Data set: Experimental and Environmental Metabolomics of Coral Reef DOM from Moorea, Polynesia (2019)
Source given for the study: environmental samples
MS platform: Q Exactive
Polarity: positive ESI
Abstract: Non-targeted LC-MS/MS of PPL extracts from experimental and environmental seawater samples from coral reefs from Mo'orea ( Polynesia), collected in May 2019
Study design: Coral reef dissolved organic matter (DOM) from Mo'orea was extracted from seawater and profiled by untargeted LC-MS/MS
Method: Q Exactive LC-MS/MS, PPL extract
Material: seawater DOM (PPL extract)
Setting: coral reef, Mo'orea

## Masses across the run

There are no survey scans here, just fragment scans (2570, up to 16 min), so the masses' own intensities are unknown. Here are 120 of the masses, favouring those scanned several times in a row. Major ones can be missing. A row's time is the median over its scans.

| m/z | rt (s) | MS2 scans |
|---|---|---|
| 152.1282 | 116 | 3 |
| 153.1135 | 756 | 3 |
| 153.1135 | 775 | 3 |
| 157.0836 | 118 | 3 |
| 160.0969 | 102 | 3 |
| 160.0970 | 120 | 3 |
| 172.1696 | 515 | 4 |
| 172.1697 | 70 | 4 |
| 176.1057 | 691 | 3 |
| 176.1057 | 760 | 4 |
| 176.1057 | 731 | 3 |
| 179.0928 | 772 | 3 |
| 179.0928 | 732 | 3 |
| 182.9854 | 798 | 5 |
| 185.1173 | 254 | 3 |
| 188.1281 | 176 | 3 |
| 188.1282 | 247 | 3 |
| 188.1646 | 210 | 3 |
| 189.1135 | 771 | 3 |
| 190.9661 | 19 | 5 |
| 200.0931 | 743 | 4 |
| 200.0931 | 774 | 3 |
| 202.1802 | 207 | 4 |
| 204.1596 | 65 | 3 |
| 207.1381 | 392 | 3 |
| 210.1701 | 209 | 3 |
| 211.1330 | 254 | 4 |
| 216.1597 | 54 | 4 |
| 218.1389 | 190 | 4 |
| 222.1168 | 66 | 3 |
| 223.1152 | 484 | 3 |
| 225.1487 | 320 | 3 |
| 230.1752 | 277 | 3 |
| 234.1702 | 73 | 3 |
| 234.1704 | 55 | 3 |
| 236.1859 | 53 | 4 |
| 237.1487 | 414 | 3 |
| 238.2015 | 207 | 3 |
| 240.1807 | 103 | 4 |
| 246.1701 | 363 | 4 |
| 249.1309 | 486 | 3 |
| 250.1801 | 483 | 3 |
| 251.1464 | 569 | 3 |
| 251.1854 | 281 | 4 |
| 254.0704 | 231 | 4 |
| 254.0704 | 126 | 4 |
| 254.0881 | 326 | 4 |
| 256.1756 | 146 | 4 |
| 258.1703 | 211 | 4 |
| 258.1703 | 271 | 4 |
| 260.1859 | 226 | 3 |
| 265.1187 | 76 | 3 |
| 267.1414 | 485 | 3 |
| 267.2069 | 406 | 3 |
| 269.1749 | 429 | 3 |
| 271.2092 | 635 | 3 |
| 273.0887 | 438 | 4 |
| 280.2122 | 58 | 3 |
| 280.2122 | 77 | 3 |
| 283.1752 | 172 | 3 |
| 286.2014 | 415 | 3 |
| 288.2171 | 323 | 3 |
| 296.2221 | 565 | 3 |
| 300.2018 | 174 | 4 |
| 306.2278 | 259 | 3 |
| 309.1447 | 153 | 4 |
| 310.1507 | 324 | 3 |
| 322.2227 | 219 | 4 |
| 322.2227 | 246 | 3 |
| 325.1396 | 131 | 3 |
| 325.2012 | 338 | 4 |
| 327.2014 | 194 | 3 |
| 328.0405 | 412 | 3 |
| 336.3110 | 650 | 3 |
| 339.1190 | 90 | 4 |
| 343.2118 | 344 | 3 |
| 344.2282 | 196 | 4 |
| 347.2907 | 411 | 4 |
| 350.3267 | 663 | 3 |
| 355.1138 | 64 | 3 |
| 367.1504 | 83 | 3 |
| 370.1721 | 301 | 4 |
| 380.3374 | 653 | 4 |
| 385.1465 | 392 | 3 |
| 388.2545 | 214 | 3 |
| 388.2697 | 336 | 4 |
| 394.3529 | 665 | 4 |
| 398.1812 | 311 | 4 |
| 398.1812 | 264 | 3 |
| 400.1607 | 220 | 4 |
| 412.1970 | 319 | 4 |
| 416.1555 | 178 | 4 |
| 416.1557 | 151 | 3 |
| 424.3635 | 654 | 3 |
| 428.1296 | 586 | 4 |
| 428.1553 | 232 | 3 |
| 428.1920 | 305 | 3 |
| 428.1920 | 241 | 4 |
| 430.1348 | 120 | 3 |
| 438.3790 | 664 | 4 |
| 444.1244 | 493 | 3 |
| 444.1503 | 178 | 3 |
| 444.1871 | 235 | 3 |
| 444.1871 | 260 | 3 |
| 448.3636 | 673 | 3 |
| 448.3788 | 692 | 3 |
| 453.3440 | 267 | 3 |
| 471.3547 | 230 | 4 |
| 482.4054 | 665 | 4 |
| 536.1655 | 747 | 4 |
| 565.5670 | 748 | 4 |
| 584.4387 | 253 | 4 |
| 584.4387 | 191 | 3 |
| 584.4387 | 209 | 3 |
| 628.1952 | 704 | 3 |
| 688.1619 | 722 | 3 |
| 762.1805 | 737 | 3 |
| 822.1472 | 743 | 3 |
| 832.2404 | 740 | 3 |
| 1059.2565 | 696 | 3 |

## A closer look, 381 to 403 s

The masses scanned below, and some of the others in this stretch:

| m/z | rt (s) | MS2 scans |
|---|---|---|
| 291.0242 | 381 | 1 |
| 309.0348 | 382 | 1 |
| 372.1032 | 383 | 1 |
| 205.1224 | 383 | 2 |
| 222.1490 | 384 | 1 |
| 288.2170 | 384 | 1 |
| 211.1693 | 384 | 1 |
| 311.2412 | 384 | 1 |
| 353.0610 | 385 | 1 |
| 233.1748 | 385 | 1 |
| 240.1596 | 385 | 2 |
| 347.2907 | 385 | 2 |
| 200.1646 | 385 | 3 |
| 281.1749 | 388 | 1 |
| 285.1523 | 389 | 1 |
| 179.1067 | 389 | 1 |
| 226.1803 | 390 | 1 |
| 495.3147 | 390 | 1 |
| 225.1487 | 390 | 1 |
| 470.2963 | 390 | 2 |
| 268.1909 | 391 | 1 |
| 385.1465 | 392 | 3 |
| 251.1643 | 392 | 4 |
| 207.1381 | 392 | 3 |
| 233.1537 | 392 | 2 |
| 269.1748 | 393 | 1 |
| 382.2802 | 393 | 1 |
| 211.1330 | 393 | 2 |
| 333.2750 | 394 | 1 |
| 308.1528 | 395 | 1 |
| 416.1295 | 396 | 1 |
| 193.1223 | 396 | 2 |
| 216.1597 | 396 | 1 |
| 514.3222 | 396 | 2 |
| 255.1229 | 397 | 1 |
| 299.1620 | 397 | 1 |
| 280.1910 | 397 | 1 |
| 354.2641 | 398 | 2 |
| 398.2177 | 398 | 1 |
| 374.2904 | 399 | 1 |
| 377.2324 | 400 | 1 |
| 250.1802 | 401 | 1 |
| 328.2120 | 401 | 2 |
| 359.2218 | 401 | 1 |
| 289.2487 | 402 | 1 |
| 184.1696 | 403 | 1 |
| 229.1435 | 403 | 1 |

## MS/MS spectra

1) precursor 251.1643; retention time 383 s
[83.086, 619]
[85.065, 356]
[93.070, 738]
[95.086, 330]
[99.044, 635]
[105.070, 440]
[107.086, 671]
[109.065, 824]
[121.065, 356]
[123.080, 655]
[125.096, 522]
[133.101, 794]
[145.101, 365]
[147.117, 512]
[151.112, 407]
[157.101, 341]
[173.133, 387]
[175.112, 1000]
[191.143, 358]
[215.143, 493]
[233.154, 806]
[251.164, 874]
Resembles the [M+H-2H2O]+ spectrum of Dihydroartemisinin (CC1CCC2C(C)C(O)OC3OC4(C)CCC1C32OO4, m/z 249.1485); the precursor differs by +H2. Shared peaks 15, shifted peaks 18. That gives C15H23O3+. The scaffold is a hypothesis.
Annotated peaks:
  m/z 83.086 C6H11+
  m/z 85.065 C5H9O+
  m/z 93.070 C7H9+
  m/z 95.086 C7H11+
  m/z 105.070 C8H9+
  m/z 107.086 C8H11+
  m/z 109.065 C7H9O+
  m/z 121.065 C8H9O+
  m/z 123.080 C8H11O+
  m/z 125.096 C8H13O+
  m/z 133.101 C10H13+
  m/z 145.101 C11H13+
  m/z 147.117 C11H15+
  m/z 151.112 C10H15O+
  m/z 157.101 C12H13+
  m/z 173.133 C13H17+ (loss of C2H6O3)
  m/z 175.112 C12H15O+ (loss of C3H8O2)
  m/z 191.143 C13H19O+ (loss of C2H4O2)
  m/z 215.143 C15H19O+ (loss of 2 H2O)
  m/z 233.154 C15H21O2+ (loss of H2O)
  m/z 251.164 precursor

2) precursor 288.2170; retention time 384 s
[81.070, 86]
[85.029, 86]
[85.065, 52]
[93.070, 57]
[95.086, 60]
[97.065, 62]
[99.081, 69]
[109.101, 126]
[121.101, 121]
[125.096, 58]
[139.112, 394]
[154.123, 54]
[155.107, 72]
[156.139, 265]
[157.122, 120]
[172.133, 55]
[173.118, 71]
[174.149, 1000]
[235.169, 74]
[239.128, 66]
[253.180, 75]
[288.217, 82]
Composition C15H30NO4+; not identified further. Confidence 0.99.
Annotated peaks:
  m/z 81.070 C6H9+
  m/z 85.029 C4H5O2+
  m/z 85.065 C5H9O+
  m/z 93.070 C7H9+
  m/z 95.086 C7H11+
  m/z 97.065 C6H9O+
  m/z 99.081 C6H11O+
  m/z 109.101 C8H13+
  m/z 121.101 C9H13+
  m/z 125.096 C8H13O+
  m/z 139.112 C9H15O+
  m/z 154.123 C9H16NO+
  m/z 155.107 C9H15O2+
  m/z 156.139 C9H18NO+
  m/z 157.122 C9H17O2+
  m/z 172.133 C9H18NO2+
  m/z 173.118 C9H17O3+
  m/z 174.149 C9H20NO2+
  m/z 235.169 C15H23O2+ (loss of 2 H2O + NH3)
  m/z 253.180 C15H25O3+ (loss of H2O + NH3)
  m/z 288.217 precursor

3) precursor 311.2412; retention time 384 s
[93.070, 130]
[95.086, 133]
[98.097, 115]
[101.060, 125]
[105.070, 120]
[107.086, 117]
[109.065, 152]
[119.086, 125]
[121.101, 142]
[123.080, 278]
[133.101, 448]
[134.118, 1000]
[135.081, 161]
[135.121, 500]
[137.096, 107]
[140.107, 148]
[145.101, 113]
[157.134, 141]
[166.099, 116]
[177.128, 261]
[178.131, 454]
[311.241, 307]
C18H32NO3+; most likely C18H31NO3 as [M+H]+. No structure assigned. The selected precursor is its M+1 isotope peak. Confidence 0.77.

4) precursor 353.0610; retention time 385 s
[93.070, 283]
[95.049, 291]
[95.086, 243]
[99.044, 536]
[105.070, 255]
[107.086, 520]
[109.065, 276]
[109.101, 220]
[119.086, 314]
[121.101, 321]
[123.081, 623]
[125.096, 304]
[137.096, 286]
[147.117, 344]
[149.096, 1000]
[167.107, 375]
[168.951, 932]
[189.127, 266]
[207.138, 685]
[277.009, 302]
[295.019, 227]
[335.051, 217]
Losses from the precursor: H2O to 335.051. Low-mass fragments fit 149.096 C10H13O+, 147.117 C11H15+, 137.096 C9H13O+, 125.096 C8H13O+, 123.081 C8H11O+, 121.101 C9H13+, 119.086 C9H11+, 109.101 C8H13+, 109.065 C7H9O+, 107.086 C8H11+, 105.070 C8H9+, 99.044 C5H7O2+, 95.086 C7H11+, 95.049 C6H7O+, 93.070 C7H9+.

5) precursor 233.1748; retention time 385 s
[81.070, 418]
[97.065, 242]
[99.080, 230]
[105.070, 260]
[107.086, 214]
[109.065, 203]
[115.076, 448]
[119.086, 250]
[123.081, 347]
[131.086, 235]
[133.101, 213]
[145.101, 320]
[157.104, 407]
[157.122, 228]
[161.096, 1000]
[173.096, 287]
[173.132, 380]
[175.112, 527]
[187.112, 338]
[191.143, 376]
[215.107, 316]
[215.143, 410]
Ion formula probably C12H25O4+. Confidence 0.56.
Annotated peaks:
  m/z 81.070 C6H9+
  m/z 97.065 C6H9O+
  m/z 99.080 C6H11O+
  m/z 105.070 C8H9+
  m/z 107.086 C8H11+
  m/z 109.065 C7H9O+
  m/z 115.076 C6H11O2+
  m/z 119.086 C9H11+
  m/z 123.081 C8H11O+
  m/z 131.086 C10H11+
  m/z 133.101 C10H13+
  m/z 145.101 C11H13+
  m/z 157.122 C9H17O2+ (loss of C3H8O2)

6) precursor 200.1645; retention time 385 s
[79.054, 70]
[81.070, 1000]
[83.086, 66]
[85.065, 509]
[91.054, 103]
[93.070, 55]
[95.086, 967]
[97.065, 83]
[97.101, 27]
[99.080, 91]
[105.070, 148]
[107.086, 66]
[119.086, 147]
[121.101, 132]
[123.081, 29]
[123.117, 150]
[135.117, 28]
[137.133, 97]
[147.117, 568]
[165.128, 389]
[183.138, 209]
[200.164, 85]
Composition C11H22NO2+; not identified further. Confidence 0.96.
Annotated peaks:
  m/z 79.054 C6H7+
  m/z 81.070 C6H9+
  m/z 83.086 C6H11+
  m/z 85.065 C5H9O+
  m/z 91.054 C7H7+
  m/z 93.070 C7H9+
  m/z 95.086 C7H11+
  m/z 97.065 C6H9O+
  m/z 99.080 C6H11O+
  m/z 105.070 C8H9+
  m/z 107.086 C8H11+
  m/z 119.086 C9H11+
  m/z 121.101 C9H13+
  m/z 123.117 C9H15+ (loss of C2H7NO2)
  m/z 137.133 C10H17+ (loss of CH5NO2)
  m/z 147.117 C11H15+ (loss of 2 H2O + NH3)
  m/z 165.128 C11H17O+ (loss of H2O + NH3)
  m/z 183.138 C11H19O2+ (loss of NH3)
  m/z 200.164 precursor

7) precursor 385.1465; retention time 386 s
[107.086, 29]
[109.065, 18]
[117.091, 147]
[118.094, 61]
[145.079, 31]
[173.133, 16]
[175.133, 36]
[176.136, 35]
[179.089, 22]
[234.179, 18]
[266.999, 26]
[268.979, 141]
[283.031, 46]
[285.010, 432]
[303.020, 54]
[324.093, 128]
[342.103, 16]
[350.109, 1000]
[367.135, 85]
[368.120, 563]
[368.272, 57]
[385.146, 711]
Ion formula probably C16H26NaO9+. A better scan would help confirm this.

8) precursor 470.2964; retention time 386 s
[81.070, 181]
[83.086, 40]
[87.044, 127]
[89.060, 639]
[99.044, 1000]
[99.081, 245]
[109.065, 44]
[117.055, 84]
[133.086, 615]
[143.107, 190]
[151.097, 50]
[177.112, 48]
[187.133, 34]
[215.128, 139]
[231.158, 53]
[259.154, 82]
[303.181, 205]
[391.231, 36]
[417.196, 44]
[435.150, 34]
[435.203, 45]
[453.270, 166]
C21H44NO10+; most likely C21H40O10 as [M+NH4]+. No structure assigned. Confidence 0.92.
Annotated peaks:
  m/z 81.070 C6H9+
  m/z 83.086 C6H11+
  m/z 87.044 C4H7O2+
  m/z 89.060 C4H9O2+
  m/z 99.044 C5H7O2+
  m/z 99.081 C6H11O+
  m/z 109.065 C7H9O+
  m/z 117.055 C5H9O3+
  m/z 133.086 C6H13O3+
  m/z 143.107 C8H15O2+
  m/z 151.097 C6H15O4+
  m/z 177.112 C8H17O4+
  m/z 215.128 C11H19O4+
  m/z 453.270 C21H41O10+ (loss of NH3)

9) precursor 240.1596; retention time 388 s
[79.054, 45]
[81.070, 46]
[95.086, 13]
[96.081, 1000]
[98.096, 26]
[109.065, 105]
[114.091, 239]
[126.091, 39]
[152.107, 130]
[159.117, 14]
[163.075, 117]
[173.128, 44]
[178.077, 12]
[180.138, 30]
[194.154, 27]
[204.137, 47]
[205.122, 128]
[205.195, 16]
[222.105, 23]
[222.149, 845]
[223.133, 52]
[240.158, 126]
Composition C13H22NO3+; not identified further. Confidence 1.00.
Annotated peaks:
  m/z 79.054 C6H7+
  m/z 81.070 C6H9+
  m/z 96.081 C6H10N+
  m/z 109.065 C7H9O+
  m/z 114.091 C6H12NO+
  m/z 152.107 C9H14NO+ (loss of C4H8O2)
  m/z 163.075 C10H11O2+
  m/z 205.122 C13H17O2+ (loss of H2O + NH3)
  m/z 222.149 C13H20NO2+ (loss of H2O)
  m/z 223.133 C13H19O3+ (loss of NH3)
  m/z 240.158 precursor

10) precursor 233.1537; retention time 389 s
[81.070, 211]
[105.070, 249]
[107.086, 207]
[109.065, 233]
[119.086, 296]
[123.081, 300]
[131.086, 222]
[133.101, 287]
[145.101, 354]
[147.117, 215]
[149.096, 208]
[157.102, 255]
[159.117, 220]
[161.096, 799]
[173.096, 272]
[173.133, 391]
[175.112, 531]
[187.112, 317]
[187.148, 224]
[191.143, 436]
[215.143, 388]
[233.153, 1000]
Composition C15H21O2+; not identified further. Confidence 1.00.
Annotated peaks:
  m/z 81.070 C6H9+
  m/z 105.070 C8H9+
  m/z 107.086 C8H11+
  m/z 109.065 C7H9O+
  m/z 119.086 C9H11+
  m/z 123.081 C8H11O+
  m/z 131.086 C10H11+
  m/z 133.101 C10H13+
  m/z 145.101 C11H13+ (loss of C4H8O2)
  m/z 147.117 C11H15+ (loss of C4H6O2)
  m/z 149.096 C10H13O+ (loss of C5H8O)
  m/z 157.102 C12H13+ (loss of C3H8O2)
  m/z 159.117 C12H15+ (loss of C3H6O2)
  m/z 161.096 C11H13O+ (loss of C4H8O)
  m/z 173.096 C12H13O+ (loss of C3H8O)
  m/z 173.133 C13H17+ (loss of C2H4O2)
  m/z 175.112 C12H15O+ (loss of C3H6O)
  m/z 187.112 C13H15O+ (loss of C2H6O)
  m/z 187.148 C14H19+ (loss of CH2O2)
  m/z 191.143 C13H19O+ (loss of C2H2O)
  m/z 215.143 C15H19O+ (loss of H2O)
  m/z 233.153 precursor

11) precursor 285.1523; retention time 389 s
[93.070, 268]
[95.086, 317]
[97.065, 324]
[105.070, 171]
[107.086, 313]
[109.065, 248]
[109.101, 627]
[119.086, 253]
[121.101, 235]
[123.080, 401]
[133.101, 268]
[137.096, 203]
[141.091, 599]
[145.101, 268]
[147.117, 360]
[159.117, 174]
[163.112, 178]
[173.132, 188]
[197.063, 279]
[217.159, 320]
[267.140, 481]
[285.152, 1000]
C15H25O3S+; most likely C15H24O3S as [M+H]+. No structure assigned. A better scan would help confirm this. Confidence 0.82.
Annotated peaks:
  m/z 93.070 C7H9+
  m/z 95.086 C7H11+
  m/z 97.065 C6H9O+
  m/z 105.070 C8H9+
  m/z 107.086 C8H11+
  m/z 109.065 C7H9O+
  m/z 109.101 C8H13+
  m/z 119.086 C9H11+
  m/z 121.101 C9H13+
  m/z 123.080 C8H11O+
  m/z 133.101 C10H13+
  m/z 137.096 C9H13O+
  m/z 141.091 C8H13O2+
  m/z 145.101 C11H13+
  m/z 147.117 C11H15+
  m/z 159.117 C12H15+
  m/z 163.112 C11H15O+
  m/z 173.132 C13H17+
  m/z 197.063 C10H13O2S+ (loss of C5H12O)
  m/z 217.159 C15H21O+
  m/z 285.152 precursor

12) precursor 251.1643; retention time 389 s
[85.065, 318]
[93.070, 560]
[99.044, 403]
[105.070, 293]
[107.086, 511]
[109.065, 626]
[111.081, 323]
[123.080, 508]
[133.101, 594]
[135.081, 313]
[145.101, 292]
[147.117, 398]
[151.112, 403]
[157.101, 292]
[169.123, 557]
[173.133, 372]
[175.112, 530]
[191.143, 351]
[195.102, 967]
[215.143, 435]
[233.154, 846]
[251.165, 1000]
C15H23O3+; most likely C15H22O3 as [M+H]+. No structure assigned. Confidence 0.83.
Annotated peaks:
  m/z 85.065 C5H9O+
  m/z 93.070 C7H9+
  m/z 99.044 C5H7O2+
  m/z 105.070 C8H9+
  m/z 107.086 C8H11+
  m/z 109.065 C7H9O+
  m/z 111.081 C7H11O+
  m/z 123.080 C8H11O+
  m/z 133.101 C10H13+
  m/z 135.081 C9H11O+
  m/z 145.101 C11H13+
  m/z 147.117 C11H15+
  m/z 151.112 C10H15O+
  m/z 157.101 C12H13+
  m/z 169.123 C10H17O2+ (loss of C5H6O)
  m/z 173.133 C13H17+ (loss of C2H6O3)
  m/z 175.112 C12H15O+ (loss of C3H8O2)
  m/z 191.143 C13H19O+ (loss of C2H4O2)
  m/z 195.102 C11H15O3+ (loss of C4H8)
  m/z 215.143 C15H19O+ (loss of 2 H2O)
  m/z 233.154 C15H21O2+ (loss of H2O)
  m/z 251.165 precursor

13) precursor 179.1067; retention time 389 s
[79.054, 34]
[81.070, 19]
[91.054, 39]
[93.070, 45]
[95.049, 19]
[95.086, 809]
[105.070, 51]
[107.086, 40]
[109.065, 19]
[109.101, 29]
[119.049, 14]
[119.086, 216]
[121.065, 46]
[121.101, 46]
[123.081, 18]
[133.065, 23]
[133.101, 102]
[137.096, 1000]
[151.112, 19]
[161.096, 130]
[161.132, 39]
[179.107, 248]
Composition C11H15O2+; not identified further. Confidence 1.00. Class: Organooxygen compounds.
Annotated peaks:
  m/z 93.070 C7H9+ (loss of C4H6O2)
  m/z 95.086 C7H11+ (loss of C4H4O2)
  m/z 105.070 C8H9+ (loss of C3H6O2)
  m/z 119.086 C9H11+ (loss of C2H4O2)
  m/z 121.065 C8H9O+ (loss of C3H6O)
  m/z 121.101 C9H13+ (loss of C2H2O2)
  m/z 133.101 C10H13+ (loss of CH2O2)
  m/z 137.096 C9H13O+ (loss of C2H2O)
  m/z 161.096 C11H13O+ (loss of H2O)
  m/z 179.107 precursor

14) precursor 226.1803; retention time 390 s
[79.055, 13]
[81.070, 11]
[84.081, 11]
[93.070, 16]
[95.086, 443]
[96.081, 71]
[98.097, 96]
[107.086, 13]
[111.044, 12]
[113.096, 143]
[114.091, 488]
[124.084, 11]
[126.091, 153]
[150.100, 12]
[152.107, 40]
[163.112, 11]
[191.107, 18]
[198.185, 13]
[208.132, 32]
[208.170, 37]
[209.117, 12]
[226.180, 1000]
Composition C13H24NO2+; not identified further. Confidence 1.00.
Annotated peaks:
  m/z 95.086 C7H11+
  m/z 96.081 C6H10N+
  m/z 98.097 C6H12N+
  m/z 113.096 C7H13O+
  m/z 114.091 C6H12NO+
  m/z 126.091 C7H12NO+
  m/z 152.107 C9H14NO+ (loss of C4H10O)
  m/z 208.170 C13H22NO+ (loss of H2O)
  m/z 226.180 precursor

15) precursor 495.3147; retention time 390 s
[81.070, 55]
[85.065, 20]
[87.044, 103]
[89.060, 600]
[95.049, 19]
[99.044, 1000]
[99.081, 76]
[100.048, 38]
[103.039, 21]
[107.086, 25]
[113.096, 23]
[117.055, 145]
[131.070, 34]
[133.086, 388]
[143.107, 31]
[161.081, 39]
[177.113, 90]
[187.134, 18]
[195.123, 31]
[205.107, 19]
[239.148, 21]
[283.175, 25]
Low-mass fragments fit 133.086 C6H13O3+, 117.055 C5H9O3+, 99.081 C6H11O+, 99.044 C5H7O2+, 89.060 C4H9O2+, 87.044 C4H7O2+, 81.070 C6H9+. Commonly read as 133.086 (polyethylene glycol unit), 89.060 (polyethylene glycol unit), though other structures fit.

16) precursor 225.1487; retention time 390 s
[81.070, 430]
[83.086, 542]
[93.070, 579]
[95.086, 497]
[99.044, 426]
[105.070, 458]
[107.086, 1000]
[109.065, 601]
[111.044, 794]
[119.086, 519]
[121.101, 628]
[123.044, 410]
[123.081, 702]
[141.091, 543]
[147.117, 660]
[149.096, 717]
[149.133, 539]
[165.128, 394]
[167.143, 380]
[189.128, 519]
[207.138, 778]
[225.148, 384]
C13H21O3+; most likely C13H20O3 as [M+H]+. No structure assigned. Confidence 0.84.
Annotated peaks:
  m/z 81.070 C6H9+
  m/z 83.086 C6H11+
  m/z 93.070 C7H9+
  m/z 95.086 C7H11+
  m/z 99.044 C5H7O2+
  m/z 105.070 C8H9+
  m/z 107.086 C8H11+
  m/z 109.065 C7H9O+
  m/z 111.044 C6H7O2+
  m/z 119.086 C9H11+
  m/z 121.101 C9H13+
  m/z 123.044 C7H7O2+
  m/z 123.081 C8H11O+
  m/z 141.091 C8H13O2+ (loss of C5H8O)
  m/z 147.117 C11H15+ (loss of C2H6O3)
  m/z 149.096 C10H13O+ (loss of C3H8O2)
  m/z 149.133 C11H17+ (loss of C2H4O3)
  m/z 165.128 C11H17O+ (loss of C2H4O2)
  m/z 167.143 C11H19O+ (loss of C2H2O2)
  m/z 189.128 C13H17O+ (loss of 2 H2O)
  m/z 207.138 C13H19O2+ (loss of H2O)
  m/z 225.148 precursor

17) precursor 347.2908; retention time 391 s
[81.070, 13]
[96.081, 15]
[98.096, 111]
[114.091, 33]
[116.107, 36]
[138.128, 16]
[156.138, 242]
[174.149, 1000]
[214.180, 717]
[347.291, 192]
Composition C18H39N2O4+; not identified further. Confidence 0.92.
Annotated peaks:
  m/z 98.096 C6H12N+
  m/z 156.138 C9H18NO+
  m/z 174.149 C9H20NO2+
  m/z 214.180 C12H24NO2+
  m/z 347.291 precursor

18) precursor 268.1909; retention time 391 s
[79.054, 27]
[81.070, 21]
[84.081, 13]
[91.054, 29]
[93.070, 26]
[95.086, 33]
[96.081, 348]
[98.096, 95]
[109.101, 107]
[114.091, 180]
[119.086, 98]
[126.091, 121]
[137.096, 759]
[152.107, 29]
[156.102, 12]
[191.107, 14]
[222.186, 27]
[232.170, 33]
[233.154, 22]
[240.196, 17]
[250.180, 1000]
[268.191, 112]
Composition C15H26NO3+; not identified further. Confidence 1.00.
Ranked candidates for C15H25NO3 [M+H]+:
  2-[1-[(2-oxoazepan-1-yl)methyl]cyclohexyl]acetic acid, O=C(O)CC1(CN2CCCCCC2=O)CCCCC1, p=0.15
  not listed, p=0.85
Annotated peaks:
  m/z 96.081 C6H10N+
  m/z 98.096 C6H12N+
  m/z 109.101 C8H13+
  m/z 114.091 C6H12NO+
  m/z 119.086 C9H11+
  m/z 126.091 C7H12NO+
  m/z 137.096 C9H13O+
  m/z 250.180 C15H24NO2+ (loss of H2O)
  m/z 268.191 precursor

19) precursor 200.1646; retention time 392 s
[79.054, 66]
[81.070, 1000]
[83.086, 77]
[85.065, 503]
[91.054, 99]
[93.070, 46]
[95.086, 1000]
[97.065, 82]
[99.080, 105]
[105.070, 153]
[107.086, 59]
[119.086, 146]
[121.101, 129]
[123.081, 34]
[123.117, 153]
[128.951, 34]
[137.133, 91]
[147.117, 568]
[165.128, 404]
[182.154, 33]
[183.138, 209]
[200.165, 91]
Composition C11H22NO2+; not identified further. Confidence 0.96.
Annotated peaks:
  m/z 79.054 C6H7+
  m/z 81.070 C6H9+
  m/z 83.086 C6H11+
  m/z 85.065 C5H9O+
  m/z 91.054 C7H7+
  m/z 93.070 C7H9+
  m/z 95.086 C7H11+
  m/z 97.065 C6H9O+
  m/z 99.080 C6H11O+
  m/z 105.070 C8H9+
  m/z 107.086 C8H11+
  m/z 119.086 C9H11+
  m/z 121.101 C9H13+
  m/z 123.117 C9H15+ (loss of C2H7NO2)
  m/z 137.133 C10H17+ (loss of CH5NO2)
  m/z 147.117 C11H15+ (loss of 2 H2O + NH3)
  m/z 165.128 C11H17O+ (loss of H2O + NH3)
  m/z 183.138 C11H19O2+ (loss of NH3)
  m/z 200.165 precursor

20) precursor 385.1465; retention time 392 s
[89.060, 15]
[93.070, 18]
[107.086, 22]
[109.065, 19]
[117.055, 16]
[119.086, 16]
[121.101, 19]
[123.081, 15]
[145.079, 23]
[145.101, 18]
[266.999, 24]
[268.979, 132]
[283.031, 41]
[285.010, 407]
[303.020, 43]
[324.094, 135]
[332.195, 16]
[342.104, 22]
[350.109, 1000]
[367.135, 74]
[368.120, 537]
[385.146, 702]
Ion formula probably C16H26NaO9+. A better scan would help confirm this.

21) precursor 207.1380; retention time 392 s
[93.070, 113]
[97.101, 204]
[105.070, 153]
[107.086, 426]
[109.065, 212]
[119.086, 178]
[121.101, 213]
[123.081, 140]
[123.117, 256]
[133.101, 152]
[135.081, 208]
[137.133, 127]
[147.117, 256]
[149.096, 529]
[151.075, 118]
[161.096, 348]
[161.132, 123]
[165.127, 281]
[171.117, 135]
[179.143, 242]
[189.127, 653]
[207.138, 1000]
Appears at about the same time as scan 16, and the two masses fit one molecule, C13H20O3, as [M+H]+ there and [M+H-H2O]+ here. So this ion is probably C13H19O2+.
Annotated peaks:
  m/z 93.070 C7H9+
  m/z 97.101 C7H13+
  m/z 105.070 C8H9+
  m/z 107.086 C8H11+
  m/z 109.065 C7H9O+ (loss of C6H10O)
  m/z 119.086 C9H11+ (loss of C4H8O2)
  m/z 121.101 C9H13+ (loss of C4H6O2)
  m/z 123.081 C8H11O+ (loss of C5H8O)
  m/z 123.117 C9H15+ (loss of C4H4O2)
  m/z 133.101 C10H13+ (loss of C3H6O2)
  m/z 135.081 C9H11O+ (loss of C4H8O)
  m/z 137.133 C10H17+ (loss of C3H2O2)
  m/z 147.117 C11H15+ (loss of C2H4O2)
  m/z 149.096 C10H13O+ (loss of C3H6O)
  m/z 151.075 C9H11O2+ (loss of C4H8)
  m/z 161.096 C11H13O+ (loss of C2H6O)
  m/z 161.132 C12H17+ (loss of CH2O2)
  m/z 165.127 C11H17O+ (loss of C2H2O)
  m/z 171.117 C13H15+ (loss of 2 H2O)
  m/z 179.143 C12H19O+ (loss of CO)
  m/z 189.127 C13H17O+ (loss of H2O)
  m/z 207.138 precursor

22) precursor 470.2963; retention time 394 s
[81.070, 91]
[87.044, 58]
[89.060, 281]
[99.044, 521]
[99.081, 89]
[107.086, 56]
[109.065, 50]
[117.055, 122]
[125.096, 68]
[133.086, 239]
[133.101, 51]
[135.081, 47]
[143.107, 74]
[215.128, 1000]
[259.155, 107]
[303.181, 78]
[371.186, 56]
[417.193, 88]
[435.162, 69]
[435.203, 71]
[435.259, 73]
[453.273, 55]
C21H44NO10+; most likely C21H40O10 as [M+NH4]+. No structure assigned. Confidence 0.94.
Annotated peaks:
  m/z 81.070 C6H9+
  m/z 87.044 C4H7O2+
  m/z 89.060 C4H9O2+
  m/z 99.044 C5H7O2+
  m/z 99.081 C6H11O+
  m/z 107.086 C8H11+
  m/z 109.065 C7H9O+
  m/z 117.055 C5H9O3+
  m/z 125.096 C8H13O+
  m/z 133.086 C6H13O3+
  m/z 133.101 C10H13+
  m/z 135.081 C9H11O+
  m/z 143.107 C8H15O2+
  m/z 215.128 C11H19O4+
  m/z 435.259 C21H39O9+ (loss of H2O + NH3)

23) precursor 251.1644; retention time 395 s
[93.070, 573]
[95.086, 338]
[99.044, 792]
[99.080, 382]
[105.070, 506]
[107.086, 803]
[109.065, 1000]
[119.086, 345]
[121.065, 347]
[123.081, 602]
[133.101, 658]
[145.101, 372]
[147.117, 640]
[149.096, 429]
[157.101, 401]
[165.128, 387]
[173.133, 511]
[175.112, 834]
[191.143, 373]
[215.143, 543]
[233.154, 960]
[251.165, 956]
Composition C15H23O3+; not identified further. Confidence 1.00.
Annotated peaks:
  m/z 93.070 C7H9+
  m/z 95.086 C7H11+
  m/z 99.044 C5H7O2+
  m/z 99.080 C6H11O+
  m/z 105.070 C8H9+
  m/z 107.086 C8H11+
  m/z 109.065 C7H9O+
  m/z 119.086 C9H11+
  m/z 121.065 C8H9O+
  m/z 123.081 C8H11O+
  m/z 133.101 C10H13+
  m/z 145.101 C11H13+
  m/z 147.117 C11H15+
  m/z 149.096 C10H13O+
  m/z 157.101 C12H13+
  m/z 165.128 C11H17O+ (loss of C4H6O2)
  m/z 173.133 C13H17+ (loss of C2H6O3)
  m/z 175.112 C12H15O+ (loss of C3H8O2)
  m/z 191.143 C13H19O+ (loss of C2H4O2)
  m/z 215.143 C15H19O+ (loss of 2 H2O)
  m/z 233.154 C15H21O2+ (loss of H2O)
  m/z 251.165 precursor

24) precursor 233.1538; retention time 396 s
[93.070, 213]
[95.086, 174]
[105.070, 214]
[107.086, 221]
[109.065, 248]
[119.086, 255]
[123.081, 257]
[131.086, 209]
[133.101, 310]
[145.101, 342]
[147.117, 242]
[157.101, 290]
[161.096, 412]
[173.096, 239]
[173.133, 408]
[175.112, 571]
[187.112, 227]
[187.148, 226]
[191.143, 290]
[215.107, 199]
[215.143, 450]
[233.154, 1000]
Composition C15H21O2+; not identified further. Confidence 1.00.
Annotated peaks:
  m/z 93.070 C7H9+
  m/z 95.086 C7H11+
  m/z 105.070 C8H9+
  m/z 107.086 C8H11+
  m/z 109.065 C7H9O+
  m/z 119.086 C9H11+
  m/z 123.081 C8H11O+
  m/z 131.086 C10H11+
  m/z 133.101 C10H13+
  m/z 145.101 C11H13+ (loss of C4H8O2)
  m/z 147.117 C11H15+ (loss of C4H6O2)
  m/z 157.101 C12H13+ (loss of C3H8O2)
  m/z 161.096 C11H13O+ (loss of C4H8O)
  m/z 173.096 C12H13O+ (loss of C3H8O)
  m/z 173.133 C13H17+ (loss of C2H4O2)
  m/z 175.112 C12H15O+ (loss of C3H6O)
  m/z 187.112 C13H15O+ (loss of C2H6O)
  m/z 187.148 C14H19+ (loss of CH2O2)
  m/z 191.143 C13H19O+ (loss of C2H2O)
  m/z 215.143 C15H19O+ (loss of H2O)
  m/z 233.154 precursor

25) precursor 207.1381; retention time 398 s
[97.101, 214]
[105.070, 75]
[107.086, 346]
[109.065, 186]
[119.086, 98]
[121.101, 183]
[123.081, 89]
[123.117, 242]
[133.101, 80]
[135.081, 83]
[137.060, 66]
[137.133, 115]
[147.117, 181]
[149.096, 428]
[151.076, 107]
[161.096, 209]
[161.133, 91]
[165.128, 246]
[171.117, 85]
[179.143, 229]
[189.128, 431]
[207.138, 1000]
Comes out with scan 16, and together they fit one molecule, C13H20O3, as [M+H]+ there and [M+H-H2O]+ here. That would make the ion C13H19O2+.
Annotated peaks:
  m/z 97.101 C7H13+
  m/z 105.070 C8H9+
  m/z 107.086 C8H11+
  m/z 109.065 C7H9O+ (loss of C6H10O)
  m/z 119.086 C9H11+ (loss of C4H8O2)
  m/z 121.101 C9H13+ (loss of C4H6O2)
  m/z 123.081 C8H11O+ (loss of C5H8O)
  m/z 123.117 C9H15+ (loss of C4H4O2)
  m/z 133.101 C10H13+ (loss of C3H6O2)
  m/z 135.081 C9H11O+ (loss of C4H8O)
  m/z 137.060 C8H9O2+ (loss of C5H10)
  m/z 137.133 C10H17+ (loss of C3H2O2)
  m/z 147.117 C11H15+ (loss of C2H4O2)
  m/z 149.096 C10H13O+ (loss of C3H6O)
  m/z 151.076 C9H11O2+ (loss of C4H8)
  m/z 161.096 C11H13O+ (loss of C2H6O)
  m/z 161.133 C12H17+ (loss of CH2O2)
  m/z 165.128 C11H17O+ (loss of C2H2O)
  m/z 171.117 C13H15+ (loss of 2 H2O)
  m/z 179.143 C12H19O+ (loss of CO)
  m/z 189.128 C13H17O+ (loss of H2O)
  m/z 207.138 precursor

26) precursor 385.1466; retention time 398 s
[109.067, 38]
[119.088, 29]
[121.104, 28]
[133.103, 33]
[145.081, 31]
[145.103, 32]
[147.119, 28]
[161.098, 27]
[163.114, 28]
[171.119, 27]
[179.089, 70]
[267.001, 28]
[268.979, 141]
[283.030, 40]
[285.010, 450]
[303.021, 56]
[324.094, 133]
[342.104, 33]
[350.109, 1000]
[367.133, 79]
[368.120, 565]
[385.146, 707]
Losses from the precursor: NH3 to 368.120, H2O + NH3 to 350.109.

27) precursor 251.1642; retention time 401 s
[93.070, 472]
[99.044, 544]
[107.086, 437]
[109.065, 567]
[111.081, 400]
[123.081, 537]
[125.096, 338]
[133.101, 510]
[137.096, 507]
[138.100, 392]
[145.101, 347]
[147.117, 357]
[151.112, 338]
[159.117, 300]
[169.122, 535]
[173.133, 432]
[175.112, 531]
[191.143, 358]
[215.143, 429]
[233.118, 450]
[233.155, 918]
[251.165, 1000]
Composition C15H23O3+; not identified further. Confidence 1.00.
Annotated peaks:
  m/z 93.070 C7H9+
  m/z 99.044 C5H7O2+
  m/z 107.086 C8H11+
  m/z 109.065 C7H9O+
  m/z 111.081 C7H11O+
  m/z 123.081 C8H11O+
  m/z 125.096 C8H13O+
  m/z 133.101 C10H13+
  m/z 137.096 C9H13O+
  m/z 145.101 C11H13+
  m/z 147.117 C11H15+
  m/z 151.112 C10H15O+
  m/z 159.117 C12H15+ (loss of C3H8O3)
  m/z 169.122 C10H17O2+ (loss of C5H6O)
  m/z 173.133 C13H17+ (loss of C2H6O3)
  m/z 175.112 C12H15O+ (loss of C3H8O2)
  m/z 191.143 C13H19O+ (loss of C2H4O2)
  m/z 215.143 C15H19O+ (loss of 2 H2O)
  m/z 233.155 C15H21O2+ (loss of H2O)
  m/z 251.165 precursor

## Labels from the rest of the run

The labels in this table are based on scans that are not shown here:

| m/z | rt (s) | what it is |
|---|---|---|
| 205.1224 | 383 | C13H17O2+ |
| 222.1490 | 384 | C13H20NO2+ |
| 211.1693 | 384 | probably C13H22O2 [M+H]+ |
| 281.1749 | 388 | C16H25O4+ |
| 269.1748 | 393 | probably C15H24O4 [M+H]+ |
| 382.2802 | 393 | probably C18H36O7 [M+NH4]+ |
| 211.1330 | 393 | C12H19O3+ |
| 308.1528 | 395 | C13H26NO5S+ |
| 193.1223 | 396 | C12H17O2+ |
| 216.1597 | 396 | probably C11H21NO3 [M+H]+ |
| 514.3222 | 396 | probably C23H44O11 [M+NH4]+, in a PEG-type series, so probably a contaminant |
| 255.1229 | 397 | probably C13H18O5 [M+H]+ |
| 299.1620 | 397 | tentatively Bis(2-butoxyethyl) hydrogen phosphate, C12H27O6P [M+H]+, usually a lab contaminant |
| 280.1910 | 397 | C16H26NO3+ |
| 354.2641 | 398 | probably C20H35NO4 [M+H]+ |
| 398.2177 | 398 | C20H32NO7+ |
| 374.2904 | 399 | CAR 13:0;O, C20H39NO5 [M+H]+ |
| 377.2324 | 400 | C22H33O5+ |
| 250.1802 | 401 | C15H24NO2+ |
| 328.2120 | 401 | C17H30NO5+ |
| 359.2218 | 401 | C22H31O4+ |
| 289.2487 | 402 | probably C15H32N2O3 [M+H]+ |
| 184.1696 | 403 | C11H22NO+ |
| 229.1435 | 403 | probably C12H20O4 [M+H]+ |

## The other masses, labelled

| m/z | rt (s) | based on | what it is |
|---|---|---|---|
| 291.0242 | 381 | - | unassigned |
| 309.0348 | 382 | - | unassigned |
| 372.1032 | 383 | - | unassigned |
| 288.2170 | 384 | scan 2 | C15H30NO4+ |
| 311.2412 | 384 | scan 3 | perhaps an isotope peak of C18H32NO3+ |
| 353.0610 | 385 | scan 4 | unassigned |
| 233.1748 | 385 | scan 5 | tentatively C12H25O4+ |
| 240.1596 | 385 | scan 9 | C13H22NO3+ |
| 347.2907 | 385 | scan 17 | C18H39N2O4+ |
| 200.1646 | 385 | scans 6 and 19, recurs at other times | C11H22NO2+ (perhaps background, or a peak's tail) |
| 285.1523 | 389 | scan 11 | probably C15H24O3S [M+H]+ |
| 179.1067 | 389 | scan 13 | C11H15O2+ |
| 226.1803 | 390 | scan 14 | C13H24NO2+ |
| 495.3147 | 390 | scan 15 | unassigned |
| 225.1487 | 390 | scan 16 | probably C13H20O3 [M+H]+ |
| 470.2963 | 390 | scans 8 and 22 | probably C21H40O10 [M+NH4]+, in a PEG-type series, so probably a contaminant |
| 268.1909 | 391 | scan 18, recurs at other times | C15H26NO3+ (perhaps background, or a peak's tail) |
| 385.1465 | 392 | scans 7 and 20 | tentatively C16H26NaO9+ |
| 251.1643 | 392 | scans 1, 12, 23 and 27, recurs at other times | probably C15H22O3 [M+H]+ (perhaps background, or a peak's tail) |
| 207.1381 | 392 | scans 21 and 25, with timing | probably [M+H-H2O]+ of the molecule that gives 225.1487 (C13H20O3) |
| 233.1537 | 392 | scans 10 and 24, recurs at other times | C15H21O2+ (perhaps background, or a peak's tail) |
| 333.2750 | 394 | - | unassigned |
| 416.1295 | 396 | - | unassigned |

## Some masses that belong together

- At 390 s, 2 masses probably come from one molecule, C13H20O3: 225.1487 [M+H]+ and 207.1381 [M+H-H2O]+.